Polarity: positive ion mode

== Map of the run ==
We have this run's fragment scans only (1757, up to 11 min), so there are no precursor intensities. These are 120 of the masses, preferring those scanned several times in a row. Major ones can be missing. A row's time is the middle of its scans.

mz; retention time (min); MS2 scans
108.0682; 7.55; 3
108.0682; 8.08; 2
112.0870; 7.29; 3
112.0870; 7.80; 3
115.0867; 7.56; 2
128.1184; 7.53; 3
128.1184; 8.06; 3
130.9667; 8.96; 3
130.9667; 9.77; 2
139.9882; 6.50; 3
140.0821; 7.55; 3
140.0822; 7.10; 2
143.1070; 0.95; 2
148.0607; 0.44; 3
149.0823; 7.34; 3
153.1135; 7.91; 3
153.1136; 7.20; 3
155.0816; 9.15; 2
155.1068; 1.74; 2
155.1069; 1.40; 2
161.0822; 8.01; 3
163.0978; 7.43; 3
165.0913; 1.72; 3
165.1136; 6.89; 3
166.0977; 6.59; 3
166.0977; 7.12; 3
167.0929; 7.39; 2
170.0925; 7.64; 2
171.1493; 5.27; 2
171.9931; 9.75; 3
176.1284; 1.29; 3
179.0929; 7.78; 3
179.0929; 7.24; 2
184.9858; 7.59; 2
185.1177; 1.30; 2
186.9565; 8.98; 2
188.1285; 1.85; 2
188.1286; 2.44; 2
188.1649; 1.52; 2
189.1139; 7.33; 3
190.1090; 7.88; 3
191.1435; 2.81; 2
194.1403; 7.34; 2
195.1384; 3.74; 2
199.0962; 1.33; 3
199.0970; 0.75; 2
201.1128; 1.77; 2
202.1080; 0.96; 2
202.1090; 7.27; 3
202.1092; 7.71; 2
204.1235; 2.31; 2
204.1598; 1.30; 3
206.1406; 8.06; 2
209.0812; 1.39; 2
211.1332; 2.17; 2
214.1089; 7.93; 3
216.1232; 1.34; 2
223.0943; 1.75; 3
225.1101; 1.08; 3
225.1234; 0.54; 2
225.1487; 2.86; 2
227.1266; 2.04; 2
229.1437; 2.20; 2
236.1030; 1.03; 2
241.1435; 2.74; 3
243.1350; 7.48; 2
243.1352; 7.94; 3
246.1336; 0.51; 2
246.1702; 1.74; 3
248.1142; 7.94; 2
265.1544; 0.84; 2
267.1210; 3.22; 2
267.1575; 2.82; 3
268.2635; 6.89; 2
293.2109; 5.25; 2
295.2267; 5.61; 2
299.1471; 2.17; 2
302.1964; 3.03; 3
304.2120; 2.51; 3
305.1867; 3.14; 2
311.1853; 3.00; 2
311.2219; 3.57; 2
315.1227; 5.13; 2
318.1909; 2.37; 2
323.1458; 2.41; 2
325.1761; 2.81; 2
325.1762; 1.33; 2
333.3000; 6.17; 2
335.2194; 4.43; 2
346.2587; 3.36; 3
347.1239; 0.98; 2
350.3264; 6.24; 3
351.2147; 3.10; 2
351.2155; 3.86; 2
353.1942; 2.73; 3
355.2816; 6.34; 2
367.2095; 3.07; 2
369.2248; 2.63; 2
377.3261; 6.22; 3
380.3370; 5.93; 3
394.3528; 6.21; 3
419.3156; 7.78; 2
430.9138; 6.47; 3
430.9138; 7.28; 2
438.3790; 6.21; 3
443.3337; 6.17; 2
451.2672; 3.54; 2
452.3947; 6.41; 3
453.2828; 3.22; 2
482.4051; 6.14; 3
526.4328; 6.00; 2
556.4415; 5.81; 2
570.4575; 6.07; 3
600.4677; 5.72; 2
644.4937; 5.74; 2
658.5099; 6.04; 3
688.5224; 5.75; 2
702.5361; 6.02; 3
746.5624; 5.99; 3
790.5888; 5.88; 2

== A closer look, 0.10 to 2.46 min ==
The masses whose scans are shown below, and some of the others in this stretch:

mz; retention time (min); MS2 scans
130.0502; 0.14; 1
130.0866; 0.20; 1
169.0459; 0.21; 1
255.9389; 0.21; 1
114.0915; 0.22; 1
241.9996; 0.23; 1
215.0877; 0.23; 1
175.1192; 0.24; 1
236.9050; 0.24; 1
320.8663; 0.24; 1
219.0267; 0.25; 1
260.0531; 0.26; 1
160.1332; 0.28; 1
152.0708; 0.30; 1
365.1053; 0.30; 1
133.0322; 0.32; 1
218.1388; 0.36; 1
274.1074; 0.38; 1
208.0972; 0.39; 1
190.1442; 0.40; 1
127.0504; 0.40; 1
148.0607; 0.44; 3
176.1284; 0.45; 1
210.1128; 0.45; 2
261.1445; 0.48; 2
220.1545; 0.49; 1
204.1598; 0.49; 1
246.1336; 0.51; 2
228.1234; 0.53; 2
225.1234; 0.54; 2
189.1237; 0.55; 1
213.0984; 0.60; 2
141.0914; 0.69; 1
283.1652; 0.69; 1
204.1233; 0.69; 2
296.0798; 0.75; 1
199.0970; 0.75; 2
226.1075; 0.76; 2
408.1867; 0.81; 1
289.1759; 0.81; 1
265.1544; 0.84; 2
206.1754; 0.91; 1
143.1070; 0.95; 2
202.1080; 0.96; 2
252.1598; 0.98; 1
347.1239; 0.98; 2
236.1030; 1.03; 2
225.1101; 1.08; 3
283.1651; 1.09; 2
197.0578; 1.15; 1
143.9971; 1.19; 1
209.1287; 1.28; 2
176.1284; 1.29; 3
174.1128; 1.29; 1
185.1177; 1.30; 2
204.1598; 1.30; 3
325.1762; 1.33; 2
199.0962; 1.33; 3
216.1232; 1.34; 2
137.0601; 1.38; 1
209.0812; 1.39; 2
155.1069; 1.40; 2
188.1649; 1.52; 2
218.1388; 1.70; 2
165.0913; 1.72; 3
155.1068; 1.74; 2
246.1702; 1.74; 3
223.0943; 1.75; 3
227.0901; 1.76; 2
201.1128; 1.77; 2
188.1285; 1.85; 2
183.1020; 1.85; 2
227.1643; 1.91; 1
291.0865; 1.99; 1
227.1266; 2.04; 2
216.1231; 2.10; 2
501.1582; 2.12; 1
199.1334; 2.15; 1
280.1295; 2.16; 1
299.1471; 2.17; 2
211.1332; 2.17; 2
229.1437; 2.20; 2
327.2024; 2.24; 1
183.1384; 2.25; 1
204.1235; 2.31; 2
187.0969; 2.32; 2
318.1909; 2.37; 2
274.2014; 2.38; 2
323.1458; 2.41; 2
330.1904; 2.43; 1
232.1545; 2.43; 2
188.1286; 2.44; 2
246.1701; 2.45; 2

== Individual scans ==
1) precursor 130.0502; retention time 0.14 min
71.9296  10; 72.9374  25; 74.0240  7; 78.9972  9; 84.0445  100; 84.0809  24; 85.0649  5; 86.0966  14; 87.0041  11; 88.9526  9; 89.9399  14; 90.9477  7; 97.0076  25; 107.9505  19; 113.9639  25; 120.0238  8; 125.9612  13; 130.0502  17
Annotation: Ion C5H8NO3+, likely [M+H]+ of C5H7NO3; structure open. Some main peaks are unassigned, so the spectrum may be mixed.

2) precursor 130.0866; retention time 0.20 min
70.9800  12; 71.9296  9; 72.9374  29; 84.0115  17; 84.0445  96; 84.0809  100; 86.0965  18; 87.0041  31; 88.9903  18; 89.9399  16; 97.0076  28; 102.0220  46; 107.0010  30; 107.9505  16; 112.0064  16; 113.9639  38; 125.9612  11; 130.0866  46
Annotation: Ion C6H12NO2+, likely [M+H]+ of C6H11NO2; structure open.

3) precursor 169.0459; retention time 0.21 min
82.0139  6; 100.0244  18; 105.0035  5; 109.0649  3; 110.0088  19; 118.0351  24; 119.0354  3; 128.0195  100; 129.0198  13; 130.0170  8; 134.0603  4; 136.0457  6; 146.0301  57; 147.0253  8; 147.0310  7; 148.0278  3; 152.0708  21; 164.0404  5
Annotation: Probably not a sample metabolite as such: magnesium adduct ion, MgC5H9N2O3+. A better scan would help confirm this.

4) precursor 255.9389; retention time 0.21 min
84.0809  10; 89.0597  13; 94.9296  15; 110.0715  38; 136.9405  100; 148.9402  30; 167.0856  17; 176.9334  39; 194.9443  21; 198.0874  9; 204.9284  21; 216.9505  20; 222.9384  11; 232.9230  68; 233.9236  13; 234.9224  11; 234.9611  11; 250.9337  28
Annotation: Reads as inorganic or metal-containing ion.

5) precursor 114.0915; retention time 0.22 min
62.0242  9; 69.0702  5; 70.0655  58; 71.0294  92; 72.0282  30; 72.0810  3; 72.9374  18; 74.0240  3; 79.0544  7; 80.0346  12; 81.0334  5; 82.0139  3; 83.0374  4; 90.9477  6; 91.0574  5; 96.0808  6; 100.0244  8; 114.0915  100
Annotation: Ion C6H12NO+, likely [M+H]+ of C6H11NO; structure open.

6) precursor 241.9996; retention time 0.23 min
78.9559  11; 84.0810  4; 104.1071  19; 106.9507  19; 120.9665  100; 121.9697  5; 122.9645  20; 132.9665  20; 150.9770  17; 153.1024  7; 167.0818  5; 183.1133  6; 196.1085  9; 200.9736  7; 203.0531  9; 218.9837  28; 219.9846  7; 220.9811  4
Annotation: Reads as inorganic or metal-containing ion.

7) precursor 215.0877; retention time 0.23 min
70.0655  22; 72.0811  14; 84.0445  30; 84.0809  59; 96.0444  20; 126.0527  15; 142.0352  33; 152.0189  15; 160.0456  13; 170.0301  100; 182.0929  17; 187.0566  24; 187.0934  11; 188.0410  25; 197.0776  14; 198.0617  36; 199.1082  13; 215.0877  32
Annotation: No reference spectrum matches. No confident formula. Losses from the precursor: NH3 to 198.0617, H2O to 197.0776, C2H4 to 187.0566, C2H7N to 170.0301.

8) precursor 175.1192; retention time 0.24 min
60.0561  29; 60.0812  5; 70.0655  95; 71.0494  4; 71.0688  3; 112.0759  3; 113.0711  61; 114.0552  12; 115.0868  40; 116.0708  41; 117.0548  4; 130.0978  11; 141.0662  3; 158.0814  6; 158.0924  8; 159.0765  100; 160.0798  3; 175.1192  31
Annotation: Likely Arginine, NC(N)=NCCCC(N)C(=O)O (C6H14N4O2, [M+H]+). Class: Carboxylic acids and derivatives.
Peaks:
- m/z 60.0812 C3H10N+
- m/z 70.0655 C4H8N+
- m/z 113.0711 C5H9N2O+ loss of CH6N2O
- m/z 114.0552 C5H8NO2+ loss of CH7N3
- m/z 115.0868 C5H11N2O+ loss of CH4N2O
- m/z 116.0708 C5H10NO2+ (*CCCC(N)C(=O)O)
- m/z 130.0978 C5H12N3O+ loss of CH3NO
- m/z 158.0924 C6H12N3O2+ loss of NH3
- m/z 175.1192 precursor
Candidates for C6H14N4O2 [M+H]+, with the chance of each:
- Arginine, NC(N)=NCCCC(N)C(=O)O (0.87)
- not listed (0.13)

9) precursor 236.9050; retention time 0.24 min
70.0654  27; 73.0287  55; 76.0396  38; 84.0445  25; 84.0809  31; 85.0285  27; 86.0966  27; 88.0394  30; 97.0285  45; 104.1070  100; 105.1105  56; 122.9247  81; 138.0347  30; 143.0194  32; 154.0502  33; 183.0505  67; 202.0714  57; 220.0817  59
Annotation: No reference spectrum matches. No confident formula.

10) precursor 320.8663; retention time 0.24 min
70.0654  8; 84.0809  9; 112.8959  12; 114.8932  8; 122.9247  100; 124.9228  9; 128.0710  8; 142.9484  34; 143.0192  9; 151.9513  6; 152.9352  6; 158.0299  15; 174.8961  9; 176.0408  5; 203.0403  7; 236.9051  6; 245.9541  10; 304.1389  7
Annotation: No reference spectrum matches. No confident formula. Fragments with one fitting formula: 84.0809 C5H10N+, 70.0654 C4H8N+.

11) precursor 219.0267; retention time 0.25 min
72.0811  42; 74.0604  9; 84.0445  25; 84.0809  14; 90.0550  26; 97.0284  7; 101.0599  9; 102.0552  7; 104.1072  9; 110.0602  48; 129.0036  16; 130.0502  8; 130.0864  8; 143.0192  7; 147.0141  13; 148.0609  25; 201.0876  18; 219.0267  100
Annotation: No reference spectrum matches. No confident formula. Fragments with one fitting formula: 130.0502 C5H8NO3+, 102.0552 C4H8NO2+, 97.0284 C5H5O2+, 90.0550 C3H8NO2+, 84.0445 C4H6NO+, 74.0604 C3H8NO+.

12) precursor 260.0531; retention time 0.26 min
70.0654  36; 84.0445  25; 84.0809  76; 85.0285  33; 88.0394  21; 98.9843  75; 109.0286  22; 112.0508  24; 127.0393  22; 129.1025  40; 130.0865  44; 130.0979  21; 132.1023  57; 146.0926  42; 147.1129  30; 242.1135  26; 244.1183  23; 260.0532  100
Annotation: Ion formula probably C6H15NO8P+. The call may need more than this one scan.
Peaks:
- m/z 70.0654 C4H8N+
- m/z 84.0445 C4H6NO+
- m/z 84.0809 C5H10N+
- m/z 85.0285 C4H5O2+
- m/z 88.0394 C3H6NO2+
- m/z 98.9843 H4O4P+
- m/z 109.0286 C6H5O2+
- m/z 127.0393 C6H7O3+
- m/z 130.0865 C6H12NO2+
- m/z 260.0532 precursor
Candidates for C6H14NO8P [M+H]+, with the chance of each:
- glycero-3-phosphoserine, NC(COP(=O)(O)OCC(O)CO)C(=O)O (0.46)
- not listed (0.54)

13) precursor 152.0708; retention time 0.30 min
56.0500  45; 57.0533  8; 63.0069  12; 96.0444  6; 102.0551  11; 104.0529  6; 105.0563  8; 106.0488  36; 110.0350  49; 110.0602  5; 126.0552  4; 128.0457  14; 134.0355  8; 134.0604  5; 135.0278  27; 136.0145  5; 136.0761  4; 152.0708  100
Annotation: Composition C8H10NO2+; not identified further.

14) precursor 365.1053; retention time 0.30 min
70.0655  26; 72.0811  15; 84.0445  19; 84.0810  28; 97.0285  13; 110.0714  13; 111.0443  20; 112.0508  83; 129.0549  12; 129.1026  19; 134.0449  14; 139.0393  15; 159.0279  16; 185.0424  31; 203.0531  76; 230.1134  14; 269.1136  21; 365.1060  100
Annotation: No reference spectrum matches. No confident formula. Losses from the precursor: C6H10O5 to 203.0531, C6H12O6 to 185.0424. Fragments with one fitting formula: 139.0393 C7H7O3+, 129.1026 C6H13N2O+, 129.0549 C6H9O3+, 112.0508 C4H6N3O+, 111.0443 C6H7O2+, 110.0714 C5H8N3+, 97.0285 C5H5O2+, 84.0810 C5H10N+, 84.0445 C4H6NO+, 72.0811 C4H10N+, 70.0655 C4H8N+.

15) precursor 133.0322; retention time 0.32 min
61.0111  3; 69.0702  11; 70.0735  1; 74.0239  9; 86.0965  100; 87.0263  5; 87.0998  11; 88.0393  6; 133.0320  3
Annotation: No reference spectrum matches. No confident formula. Fragments with one fitting formula: 69.0702 C5H9+.

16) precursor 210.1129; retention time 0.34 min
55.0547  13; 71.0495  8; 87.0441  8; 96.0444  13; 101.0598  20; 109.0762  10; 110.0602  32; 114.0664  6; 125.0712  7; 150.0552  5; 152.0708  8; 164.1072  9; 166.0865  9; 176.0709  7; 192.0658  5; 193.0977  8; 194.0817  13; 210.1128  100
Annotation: Composition C11H16NO3+; not identified further.
Peaks:
- m/z 55.0547 C4H7+
- m/z 71.0495 C4H7O+
- m/z 87.0441 C4H7O2+
- m/z 96.0444 C5H6NO+
- m/z 101.0598 C5H9O2+
- m/z 110.0602 C6H8NO+
- m/z 150.0552 C8H8NO2+ loss of C3H8O
- m/z 152.0708 C8H10NO2+ loss of C3H6O
- m/z 164.1072 C10H14NO+ loss of CH2O2
- m/z 166.0865 C9H12NO2+ loss of C2H4O
- m/z 176.0709 C10H10NO2+
- m/z 194.0817 C10H12NO3+ loss of CH4
- m/z 210.1128 precursor

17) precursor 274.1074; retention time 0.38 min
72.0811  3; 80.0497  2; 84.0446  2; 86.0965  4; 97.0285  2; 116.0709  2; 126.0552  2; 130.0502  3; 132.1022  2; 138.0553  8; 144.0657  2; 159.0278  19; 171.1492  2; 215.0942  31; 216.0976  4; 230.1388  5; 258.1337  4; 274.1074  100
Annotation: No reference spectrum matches. No confident formula. Fragments with one fitting formula: 138.0553 C7H8NO2+, 132.1022 C6H14NO2+, 130.0502 C5H8NO3+, 126.0552 C6H8NO2+, 116.0709 C5H10NO2+, 97.0285 C5H5O2+, 86.0965 C5H12N+, 84.0446 C4H6NO+, 80.0497 C5H6N+, 72.0811 C4H10N+.

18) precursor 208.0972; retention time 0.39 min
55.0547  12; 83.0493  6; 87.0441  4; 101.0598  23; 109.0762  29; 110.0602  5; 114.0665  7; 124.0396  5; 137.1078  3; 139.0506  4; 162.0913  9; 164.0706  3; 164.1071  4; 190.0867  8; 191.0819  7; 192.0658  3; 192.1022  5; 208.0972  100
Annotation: Composition C11H14NO3+; not identified further.
Peaks:
- m/z 55.0547 C4H7+
- m/z 83.0493 C5H7O+
- m/z 87.0441 C4H7O2+
- m/z 101.0598 C5H9O2+
- m/z 110.0602 C6H8NO+ loss of C5H6O2
- m/z 124.0396 C6H6NO2+ loss of C5H8O
- m/z 162.0913 C10H12NO+ loss of CH2O2
- m/z 164.0706 C9H10NO2+ loss of C2H4O
- m/z 164.1071 C10H14NO+ loss of CO2
- m/z 190.0867 C11H12NO2+ loss of H2O
- m/z 192.0658 C10H10NO3+ loss of CH4
- m/z 208.0972 precursor

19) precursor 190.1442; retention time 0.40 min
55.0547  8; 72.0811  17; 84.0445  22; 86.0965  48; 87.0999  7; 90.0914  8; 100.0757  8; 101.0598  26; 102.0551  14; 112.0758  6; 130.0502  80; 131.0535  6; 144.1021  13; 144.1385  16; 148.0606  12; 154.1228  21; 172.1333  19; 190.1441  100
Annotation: Ion C9H20NO3+, likely [M+H]+ of C9H19NO3; structure open.
Peaks:
- m/z 55.0547 C4H7+
- m/z 72.0811 C4H10N+
- m/z 84.0445 C4H6NO+
- m/z 86.0965 C5H12N+
- m/z 90.0914 C4H12NO+
- m/z 100.0757 C5H10NO+ loss of C4H10O2
- m/z 101.0598 C5H9O2+ loss of C4H11NO
- m/z 102.0551 C4H8NO2+ loss of C5H12O
- m/z 112.0758 C6H10NO+
- m/z 144.1021 C7H14NO2+ loss of C2H6O
- m/z 144.1385 C8H18NO+ loss of CH2O2
- m/z 154.1228 C9H16NO+ loss of 2 H2O
- m/z 172.1333 C9H18NO2+ loss of H2O
- m/z 190.1441 precursor
Candidates for C9H19NO3 [M+H]+, with the chance of each:
- CC(O)C(C)NCCCCC(=O)O (in silico) (0.08)
- 5-(4-hydroxybutylamino)pentanoic acid, O=C(O)CCCCNCCCCO (0.07)
- not listed (0.85)

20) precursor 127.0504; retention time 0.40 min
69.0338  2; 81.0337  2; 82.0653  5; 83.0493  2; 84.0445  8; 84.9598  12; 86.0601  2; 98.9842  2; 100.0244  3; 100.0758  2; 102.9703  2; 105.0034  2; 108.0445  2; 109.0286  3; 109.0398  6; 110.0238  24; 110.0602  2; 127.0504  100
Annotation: Likely Thymine, Cc1cnc(O)nc1O (C5H6N2O2, [M+H]+). Class: Diazines.
Peaks:
- m/z 69.0338 C4H5O+ loss of CH2N2O
- m/z 84.0445 C4H6NO+ loss of HNCO
- m/z 109.0398 C5H5N2O+ loss of H2O
- m/z 110.0238 C5H4NO2+ loss of NH3
- m/z 127.0504 precursor
Candidates for C5H6N2O2 [M+H]+, with the chance of each:
- Thymine, Cc1cnc(O)nc1O (0.85)
- not listed (0.15)

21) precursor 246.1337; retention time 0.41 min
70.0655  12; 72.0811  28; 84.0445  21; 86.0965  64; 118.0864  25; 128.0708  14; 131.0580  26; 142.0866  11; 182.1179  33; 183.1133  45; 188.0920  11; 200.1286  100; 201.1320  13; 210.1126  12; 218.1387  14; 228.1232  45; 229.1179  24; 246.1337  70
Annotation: Composition C11H20NO5+; not identified further. Class: Carboxylic acids and derivatives.
Peaks:
- m/z 70.0655 C4H8N+
- m/z 72.0811 C4H10N+
- m/z 84.0445 C4H6NO+
- m/z 86.0965 C5H12N+
- m/z 118.0864 C5H12NO2+
- m/z 128.0708 C6H10NO2+
- m/z 142.0866 C7H12NO2+
- m/z 182.1179 C10H16NO2+ loss of CH2O2 + H2O
- m/z 188.0920 C8H14NO4+ loss of C3H6O
- m/z 200.1286 C10H18NO3+ loss of CH2O2
- m/z 210.1126 C11H16NO3+ loss of 2 H2O
- m/z 218.1387 C10H20NO4+ loss of CO
- m/z 228.1232 C11H18NO4+ loss of H2O
- m/z 246.1337 precursor

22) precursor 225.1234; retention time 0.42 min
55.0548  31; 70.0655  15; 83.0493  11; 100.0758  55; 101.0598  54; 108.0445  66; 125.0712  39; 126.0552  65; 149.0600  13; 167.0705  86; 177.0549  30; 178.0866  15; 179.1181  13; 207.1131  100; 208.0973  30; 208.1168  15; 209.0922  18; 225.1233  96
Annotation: Composition C11H17N2O3+; not identified further.
Peaks:
- m/z 55.0548 C4H7+
- m/z 70.0655 C4H8N+
- m/z 83.0493 C5H7O+
- m/z 100.0758 C5H10NO+
- m/z 101.0598 C5H9O2+
- m/z 108.0445 C6H6NO+
- m/z 125.0712 C6H9N2O+
- m/z 126.0552 C6H8NO2+ loss of C5H9NO
- m/z 149.0600 C9H9O2+ loss of C2H8N2O
- m/z 167.0705 C9H11O3+ loss of C2H6N2
- m/z 178.0866 C10H12NO2+ loss of CH5NO
- m/z 179.1181 C10H15N2O+ loss of CH2O2
- m/z 207.1131 C11H15N2O2+ loss of H2O
- m/z 208.0973 C11H14NO3+ loss of NH3
- m/z 209.0922 C10H13N2O3+ loss of CH4
- m/z 225.1233 precursor

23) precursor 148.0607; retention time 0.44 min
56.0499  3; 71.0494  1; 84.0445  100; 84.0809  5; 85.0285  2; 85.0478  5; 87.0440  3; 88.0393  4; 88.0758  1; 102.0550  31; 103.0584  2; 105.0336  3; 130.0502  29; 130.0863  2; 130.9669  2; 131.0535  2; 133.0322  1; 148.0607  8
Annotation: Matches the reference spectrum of glutamic acid. Formula C5H9NO4, ion [M+H]+, structure NC(CCC(=O)O)C(=O)O.
Peaks:
- m/z 56.0499 C3H6N+ loss of C2H4O4
- m/z 84.0445 C4H6NO+ loss of CH2O2 + H2O
- m/z 85.0285 C4H5O2+ loss of CH5NO2
- m/z 102.0550 C4H8NO2+ loss of CH2O2
- m/z 130.0502 C5H8NO3+ loss of H2O
- m/z 148.0607 precursor

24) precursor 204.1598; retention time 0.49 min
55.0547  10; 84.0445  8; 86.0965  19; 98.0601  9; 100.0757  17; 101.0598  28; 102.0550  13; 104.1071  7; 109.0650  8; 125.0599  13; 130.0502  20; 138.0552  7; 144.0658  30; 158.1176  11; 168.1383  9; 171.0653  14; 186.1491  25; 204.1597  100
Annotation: Ion C10H22NO3+, likely [M+H]+ of C10H21NO3; structure open.
Peaks:
- m/z 55.0547 C4H7+
- m/z 84.0445 C4H6NO+
- m/z 86.0965 C5H12N+
- m/z 98.0601 C5H8NO+
- m/z 100.0757 C5H10NO+
- m/z 101.0598 C5H9O2+
- m/z 102.0550 C4H8NO2+
- m/z 104.1071 C5H14NO+
- m/z 109.0650 C7H9O+
- m/z 158.1176 C8H16NO2+ loss of C2H6O
- m/z 168.1383 C10H18NO+ loss of 2 H2O
- m/z 186.1491 C10H20NO2+ loss of H2O
- m/z 204.1597 precursor

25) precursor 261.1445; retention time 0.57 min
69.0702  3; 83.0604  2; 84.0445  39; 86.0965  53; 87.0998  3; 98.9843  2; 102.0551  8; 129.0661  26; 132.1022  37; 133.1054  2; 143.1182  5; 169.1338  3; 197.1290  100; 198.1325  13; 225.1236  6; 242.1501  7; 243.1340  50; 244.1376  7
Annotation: Ion C11H21N2O5+, likely [M+H]+ of C11H20N2O5; structure open. Class: Carboxylic acids and derivatives.
Peaks:
- m/z 84.0445 C4H6NO+
- m/z 86.0965 C5H12N+
- m/z 102.0551 C4H8NO2+
- m/z 129.0661 C5H9N2O2+
- m/z 132.1022 C6H14NO2+
- m/z 143.1182 C7H15N2O+
- m/z 197.1290 C10H17N2O2+ loss of CH2O2 + H2O
- m/z 225.1236 C11H17N2O3+ loss of 2 H2O
- m/z 243.1340 C11H19N2O4+ loss of H2O
Candidates for C11H20N2O5 [M+H]+, with the chance of each:
- glutamylisoleucine, CCC(C)C(NC(=O)C(N)CCC(=O)O)C(=O)O (0.43)
- Glu-Leu, CC(C)CC(NC(=O)C(N)CCC(=O)O)C(=O)O (0.03)
- gamma-Glu-Ile, CCC(C)C(NC(=O)CCC(N)C(=O)O)C(=O)O (0.03)
- not listed (0.51)

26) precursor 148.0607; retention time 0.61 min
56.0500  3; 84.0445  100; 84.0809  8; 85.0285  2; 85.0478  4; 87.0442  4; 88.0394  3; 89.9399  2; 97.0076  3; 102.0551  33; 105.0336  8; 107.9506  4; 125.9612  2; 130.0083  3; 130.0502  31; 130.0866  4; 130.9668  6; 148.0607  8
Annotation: C5H9NO4, seen as [M+H]+. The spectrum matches glutamic acid, NC(CCC(=O)O)C(=O)O (MSI level 2). Compound class: Organic acids and derivatives / Carboxylic acids and derivatives.
Peaks:
- m/z 56.0500 C3H6N+ loss of C2H4O4
- m/z 84.0445 C4H6NO+ loss of CH2O2 + H2O
- m/z 85.0285 C4H5O2+ loss of CH5NO2
- m/z 102.0551 C4H8NO2+ loss of CH2O2
- m/z 130.0502 C5H8NO3+ loss of H2O
- m/z 148.0607 precursor

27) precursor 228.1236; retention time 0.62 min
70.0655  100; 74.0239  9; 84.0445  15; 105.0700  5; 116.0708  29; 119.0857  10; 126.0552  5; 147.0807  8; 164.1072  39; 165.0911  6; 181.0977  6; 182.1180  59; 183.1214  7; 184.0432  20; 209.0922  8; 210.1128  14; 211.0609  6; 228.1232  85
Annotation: Composition C11H18NO4+; not identified further. Class: Carboxylic acids and derivatives.
Peaks:
- m/z 70.0655 C4H8N+
- m/z 74.0239 C2H4NO2+
- m/z 84.0445 C4H6NO+
- m/z 105.0700 C8H9+
- m/z 116.0708 C5H10NO2+
- m/z 119.0857 C9H11+
- m/z 126.0552 C6H8NO2+
- m/z 147.0807 C10H11O+
- m/z 164.1072 C10H14NO+ loss of CH2O2 + H2O
- m/z 165.0911 C10H13O2+ loss of CH5NO2
- m/z 182.1180 C10H16NO2+ loss of CH2O2
- m/z 210.1128 C11H16NO3+ loss of H2O
- m/z 228.1232 precursor

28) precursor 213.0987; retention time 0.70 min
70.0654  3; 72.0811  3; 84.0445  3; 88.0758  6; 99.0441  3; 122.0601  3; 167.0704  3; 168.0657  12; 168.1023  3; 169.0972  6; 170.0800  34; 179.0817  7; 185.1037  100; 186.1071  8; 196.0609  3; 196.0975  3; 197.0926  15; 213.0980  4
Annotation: Ion C8H13N4O3+, likely [M+H]+ of C8H12N4O3; structure open.
Peaks:
- m/z 88.0758 C4H10NO+
- m/z 170.0800 C6H10N4O2+•
- m/z 185.1037 C7H13N4O2+ loss of CO
- m/z 213.0980 precursor
Candidates for C8H12N4O3 [M+H]+, with the chance of each:
- CN(C=O)c1c(N)n(C)c(=O)n(C)c1=O (0.48)
- not listed (0.52)

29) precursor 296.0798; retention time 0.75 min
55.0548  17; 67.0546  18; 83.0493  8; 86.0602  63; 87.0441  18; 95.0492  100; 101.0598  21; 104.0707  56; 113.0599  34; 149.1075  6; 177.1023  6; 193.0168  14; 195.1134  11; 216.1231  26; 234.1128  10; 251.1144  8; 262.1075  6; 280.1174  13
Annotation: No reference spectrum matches. Ranked ion formulas (unconfirmed): C10H18NO7S+ 0.49; C13H15ClN3O3+ 0.13. Losses from the precursor: SO3 to 216.1231. Fragments with one fitting formula: 149.1075 C9H13N2+, 113.0599 C6H9O2+, 104.0707 C4H10NO2+, 101.0598 C5H9O2+, 95.0492 C6H7O+, 87.0441 C4H7O2+, 86.0602 C4H8NO+, 83.0493 C5H7O+, 67.0546 C5H7+, 55.0548 C4H7+.

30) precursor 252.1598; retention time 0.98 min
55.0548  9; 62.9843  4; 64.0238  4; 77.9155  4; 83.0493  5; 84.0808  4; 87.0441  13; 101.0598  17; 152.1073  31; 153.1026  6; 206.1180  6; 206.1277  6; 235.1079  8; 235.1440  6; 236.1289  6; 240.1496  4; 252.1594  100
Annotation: Ion formula probably C14H22NO3+.
Peaks:
- m/z 55.0548 C4H7+
- m/z 83.0493 C5H7O+
- m/z 84.0808 C5H10N+
- m/z 87.0441 C4H7O2+
- m/z 101.0598 C5H9O2+
- m/z 152.1073 C9H14NO+
- m/z 206.1180 C12H16NO2+ loss of C2H6O
- m/z 236.1289 C13H18NO3+ loss of CH4
- m/z 252.1594 precursor

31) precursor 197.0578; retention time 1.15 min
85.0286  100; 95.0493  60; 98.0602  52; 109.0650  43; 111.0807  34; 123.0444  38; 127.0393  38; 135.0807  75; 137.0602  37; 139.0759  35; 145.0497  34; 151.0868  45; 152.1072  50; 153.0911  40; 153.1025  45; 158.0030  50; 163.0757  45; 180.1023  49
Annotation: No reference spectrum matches. No confident formula. Fragments with one fitting formula: 127.0393 C6H7O3+, 123.0444 C7H7O2+, 109.0650 C7H9O+, 98.0602 C5H8NO+, 95.0493 C6H7O+, 85.0286 C4H5O2+.

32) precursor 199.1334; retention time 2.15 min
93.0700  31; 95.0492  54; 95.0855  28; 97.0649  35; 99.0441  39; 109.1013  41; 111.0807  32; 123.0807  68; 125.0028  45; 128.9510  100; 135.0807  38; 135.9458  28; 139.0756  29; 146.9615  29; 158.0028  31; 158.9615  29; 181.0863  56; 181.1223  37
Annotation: Ion C11H19O3+, likely [M+H]+ of C11H18O3; structure open.
Peaks:
- m/z 93.0700 C7H9+
- m/z 95.0492 C6H7O+
- m/z 95.0855 C7H11+
- m/z 97.0649 C6H9O+
- m/z 99.0441 C5H7O2+
- m/z 109.1013 C8H13+ loss of C3H6O3
- m/z 111.0807 C7H11O+ loss of C4H8O2
- m/z 123.0807 C8H11O+ loss of C3H8O2
- m/z 135.0807 C9H11O+
- m/z 139.0756 C8H11O2+ loss of C3H8O
- m/z 181.1223 C11H17O2+ loss of H2O

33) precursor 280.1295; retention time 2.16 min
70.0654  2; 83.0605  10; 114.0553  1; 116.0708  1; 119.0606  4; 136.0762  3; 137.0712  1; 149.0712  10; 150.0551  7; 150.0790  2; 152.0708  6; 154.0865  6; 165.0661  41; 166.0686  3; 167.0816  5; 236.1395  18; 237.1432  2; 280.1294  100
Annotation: Ion formula probably C13H18N3O4+. The call may need more than this one scan.
Peaks:
- m/z 70.0654 C4H8N+
- m/z 83.0605 C4H7N2+
- m/z 119.0606 C7H7N2+
- m/z 136.0762 C8H10NO+
- m/z 149.0712 C8H9N2O+
- m/z 150.0551 C8H8NO2+
- m/z 152.0708 C8H10NO2+
- m/z 154.0865 C8H12NO2+
- m/z 165.0661 C8H9N2O2+
- m/z 167.0816 C8H11N2O2+
- m/z 236.1395 C12H18N3O2+ loss of CO2
- m/z 280.1294 precursor
Candidates for C13H17N3O4 [M+H]+, with the chance of each:
- asparaginyl-phenylalanine, NC(=O)CC(N)C(=O)NC(Cc1ccccc1)C(=O)O (0.25)
- NC(=O)C(Cc1ccccc1)NC(=O)C(N)CC(=O)O (0.04)
- not listed (0.71)

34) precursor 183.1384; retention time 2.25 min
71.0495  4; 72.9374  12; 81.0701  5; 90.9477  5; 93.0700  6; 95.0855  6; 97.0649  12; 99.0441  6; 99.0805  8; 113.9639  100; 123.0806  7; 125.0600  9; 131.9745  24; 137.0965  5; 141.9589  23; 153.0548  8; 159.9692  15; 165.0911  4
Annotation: Composition C11H19O2+; not identified further. A better scan would help confirm this. Some main peaks are unassigned, so the spectrum may be mixed.

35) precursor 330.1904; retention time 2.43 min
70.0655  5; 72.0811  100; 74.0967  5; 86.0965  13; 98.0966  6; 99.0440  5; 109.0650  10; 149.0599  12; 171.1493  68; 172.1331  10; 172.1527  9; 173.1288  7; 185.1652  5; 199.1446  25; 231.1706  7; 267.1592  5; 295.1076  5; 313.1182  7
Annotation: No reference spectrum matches. No confident formula. Fragments with one fitting formula: 173.1288 C8H17N2O2+, 172.1331 C9H18NO2+, 171.1493 C9H19N2O+, 109.0650 C7H9O+, 99.0440 C5H7O2+, 98.0966 C6H12N+, 86.0965 C5H12N+, 72.0811 C4H10N+.

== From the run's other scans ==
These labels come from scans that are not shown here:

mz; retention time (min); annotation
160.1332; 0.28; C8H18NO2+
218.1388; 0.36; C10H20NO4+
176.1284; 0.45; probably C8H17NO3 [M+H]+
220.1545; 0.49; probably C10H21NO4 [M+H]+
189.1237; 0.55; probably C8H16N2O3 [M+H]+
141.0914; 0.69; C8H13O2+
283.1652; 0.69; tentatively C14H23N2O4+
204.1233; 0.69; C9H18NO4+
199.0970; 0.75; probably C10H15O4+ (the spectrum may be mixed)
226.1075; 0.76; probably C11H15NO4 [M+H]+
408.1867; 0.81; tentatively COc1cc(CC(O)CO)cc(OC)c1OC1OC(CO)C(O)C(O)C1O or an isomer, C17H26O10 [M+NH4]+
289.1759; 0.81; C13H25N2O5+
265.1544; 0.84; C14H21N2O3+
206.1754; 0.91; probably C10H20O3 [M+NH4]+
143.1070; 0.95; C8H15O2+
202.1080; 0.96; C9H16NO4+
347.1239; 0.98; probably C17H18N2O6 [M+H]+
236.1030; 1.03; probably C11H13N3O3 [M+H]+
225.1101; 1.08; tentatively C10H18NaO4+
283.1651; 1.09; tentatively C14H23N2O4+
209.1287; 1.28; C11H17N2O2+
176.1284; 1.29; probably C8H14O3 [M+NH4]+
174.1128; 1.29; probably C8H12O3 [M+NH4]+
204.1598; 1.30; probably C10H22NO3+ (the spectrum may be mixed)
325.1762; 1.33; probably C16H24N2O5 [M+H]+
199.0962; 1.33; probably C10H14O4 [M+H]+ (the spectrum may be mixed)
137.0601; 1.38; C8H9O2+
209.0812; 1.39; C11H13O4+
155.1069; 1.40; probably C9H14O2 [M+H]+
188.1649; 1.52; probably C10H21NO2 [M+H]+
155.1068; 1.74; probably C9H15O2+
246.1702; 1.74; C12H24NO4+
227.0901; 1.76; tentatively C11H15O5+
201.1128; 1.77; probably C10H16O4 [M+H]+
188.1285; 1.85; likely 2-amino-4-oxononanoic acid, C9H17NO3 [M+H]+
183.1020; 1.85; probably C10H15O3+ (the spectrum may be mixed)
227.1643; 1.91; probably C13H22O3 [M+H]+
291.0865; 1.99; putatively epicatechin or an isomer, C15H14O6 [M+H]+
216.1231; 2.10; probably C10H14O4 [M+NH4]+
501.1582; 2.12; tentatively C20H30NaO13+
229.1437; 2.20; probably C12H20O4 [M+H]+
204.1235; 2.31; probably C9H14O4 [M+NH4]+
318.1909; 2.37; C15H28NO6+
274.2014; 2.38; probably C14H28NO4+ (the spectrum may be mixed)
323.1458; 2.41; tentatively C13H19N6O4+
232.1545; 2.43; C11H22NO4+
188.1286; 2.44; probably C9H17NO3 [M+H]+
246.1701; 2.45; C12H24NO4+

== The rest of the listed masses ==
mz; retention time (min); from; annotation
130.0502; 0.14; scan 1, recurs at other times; probably C5H7NO3 [M+H]+ (the spectrum may be mixed) (perhaps background, or a peak's tail)
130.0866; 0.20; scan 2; probably C6H11NO2 [M+H]+
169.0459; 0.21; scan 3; probably a magnesium adduct ion
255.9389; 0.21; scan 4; probably an inorganic or metal-containing ion
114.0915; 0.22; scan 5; probably C6H11NO [M+H]+
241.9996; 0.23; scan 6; probably an inorganic or metal-containing ion
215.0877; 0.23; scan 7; unknown
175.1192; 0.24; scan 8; likely Arginine, C6H14N4O2 [M+H]+
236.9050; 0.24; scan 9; unknown
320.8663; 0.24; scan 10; unknown
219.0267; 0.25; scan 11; unknown
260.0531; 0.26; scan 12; tentatively C6H15NO8P+
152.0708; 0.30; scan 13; probably C8H10NO2+
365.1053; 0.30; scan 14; unknown
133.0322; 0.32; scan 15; unknown
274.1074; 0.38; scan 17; unknown
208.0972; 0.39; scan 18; C11H14NO3+
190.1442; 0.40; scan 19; probably C9H19NO3 [M+H]+
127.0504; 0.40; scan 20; likely Thymine, C5H6N2O2 [M+H]+
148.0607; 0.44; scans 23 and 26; putatively glutamic acid, C5H9NO4 [M+H]+
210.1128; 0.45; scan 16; C11H16NO3+
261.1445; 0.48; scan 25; probably C11H20N2O5 [M+H]+
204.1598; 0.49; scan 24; probably C10H21NO3 [M+H]+
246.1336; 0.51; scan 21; C11H20NO5+
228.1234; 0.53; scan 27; C11H18NO4+
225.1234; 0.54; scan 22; C11H17N2O3+
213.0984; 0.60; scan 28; probably C8H12N4O3 [M+H]+
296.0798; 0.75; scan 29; unknown
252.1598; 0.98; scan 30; tentatively C14H22NO3+
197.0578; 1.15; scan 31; unknown
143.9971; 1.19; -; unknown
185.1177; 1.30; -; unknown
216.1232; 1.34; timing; probably [M+NH4]+ of the molecule that gives 199.0962 (C10H14O4)
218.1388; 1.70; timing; probably [M+NH4]+ of the molecule that gives 201.1128 (C10H16O4)
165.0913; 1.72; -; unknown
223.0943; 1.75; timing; probably [M+Na]+ of the molecule that gives 201.1128 (C10H16O4)
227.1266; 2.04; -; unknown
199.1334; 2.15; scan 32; probably C11H18O3 [M+H]+
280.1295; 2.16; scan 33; tentatively C13H18N3O4+
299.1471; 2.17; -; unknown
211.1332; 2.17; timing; probably [M+H-H2O]+ of the molecule that gives 229.1437 (C12H20O4)
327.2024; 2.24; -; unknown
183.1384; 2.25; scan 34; probably C11H19O2+ (the spectrum may be mixed)
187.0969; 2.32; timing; probably [M+H]+ of the molecule that gives 204.1235 (C9H14O4)
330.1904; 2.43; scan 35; unknown

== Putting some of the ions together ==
- At 1.33 min, 2 masses probably come from one molecule, C10H14O4: 199.0962 [M+H]+ and 216.1232 [M+NH4]+.
- At 1.77 min, 3 masses probably come from one molecule, C10H16O4: 201.1128 [M+H]+, 223.0943 [M+Na]+ and 218.1388 [M+NH4]+.
- At 2.20 min, 2 masses probably come from one molecule, C12H20O4: 229.1437 [M+H]+ and 211.1332 [M+H-H2O]+.
- At 2.31 min, 2 masses probably come from one molecule, C9H14O4: 204.1235 [M+NH4]+ and 187.0969 [M+H]+.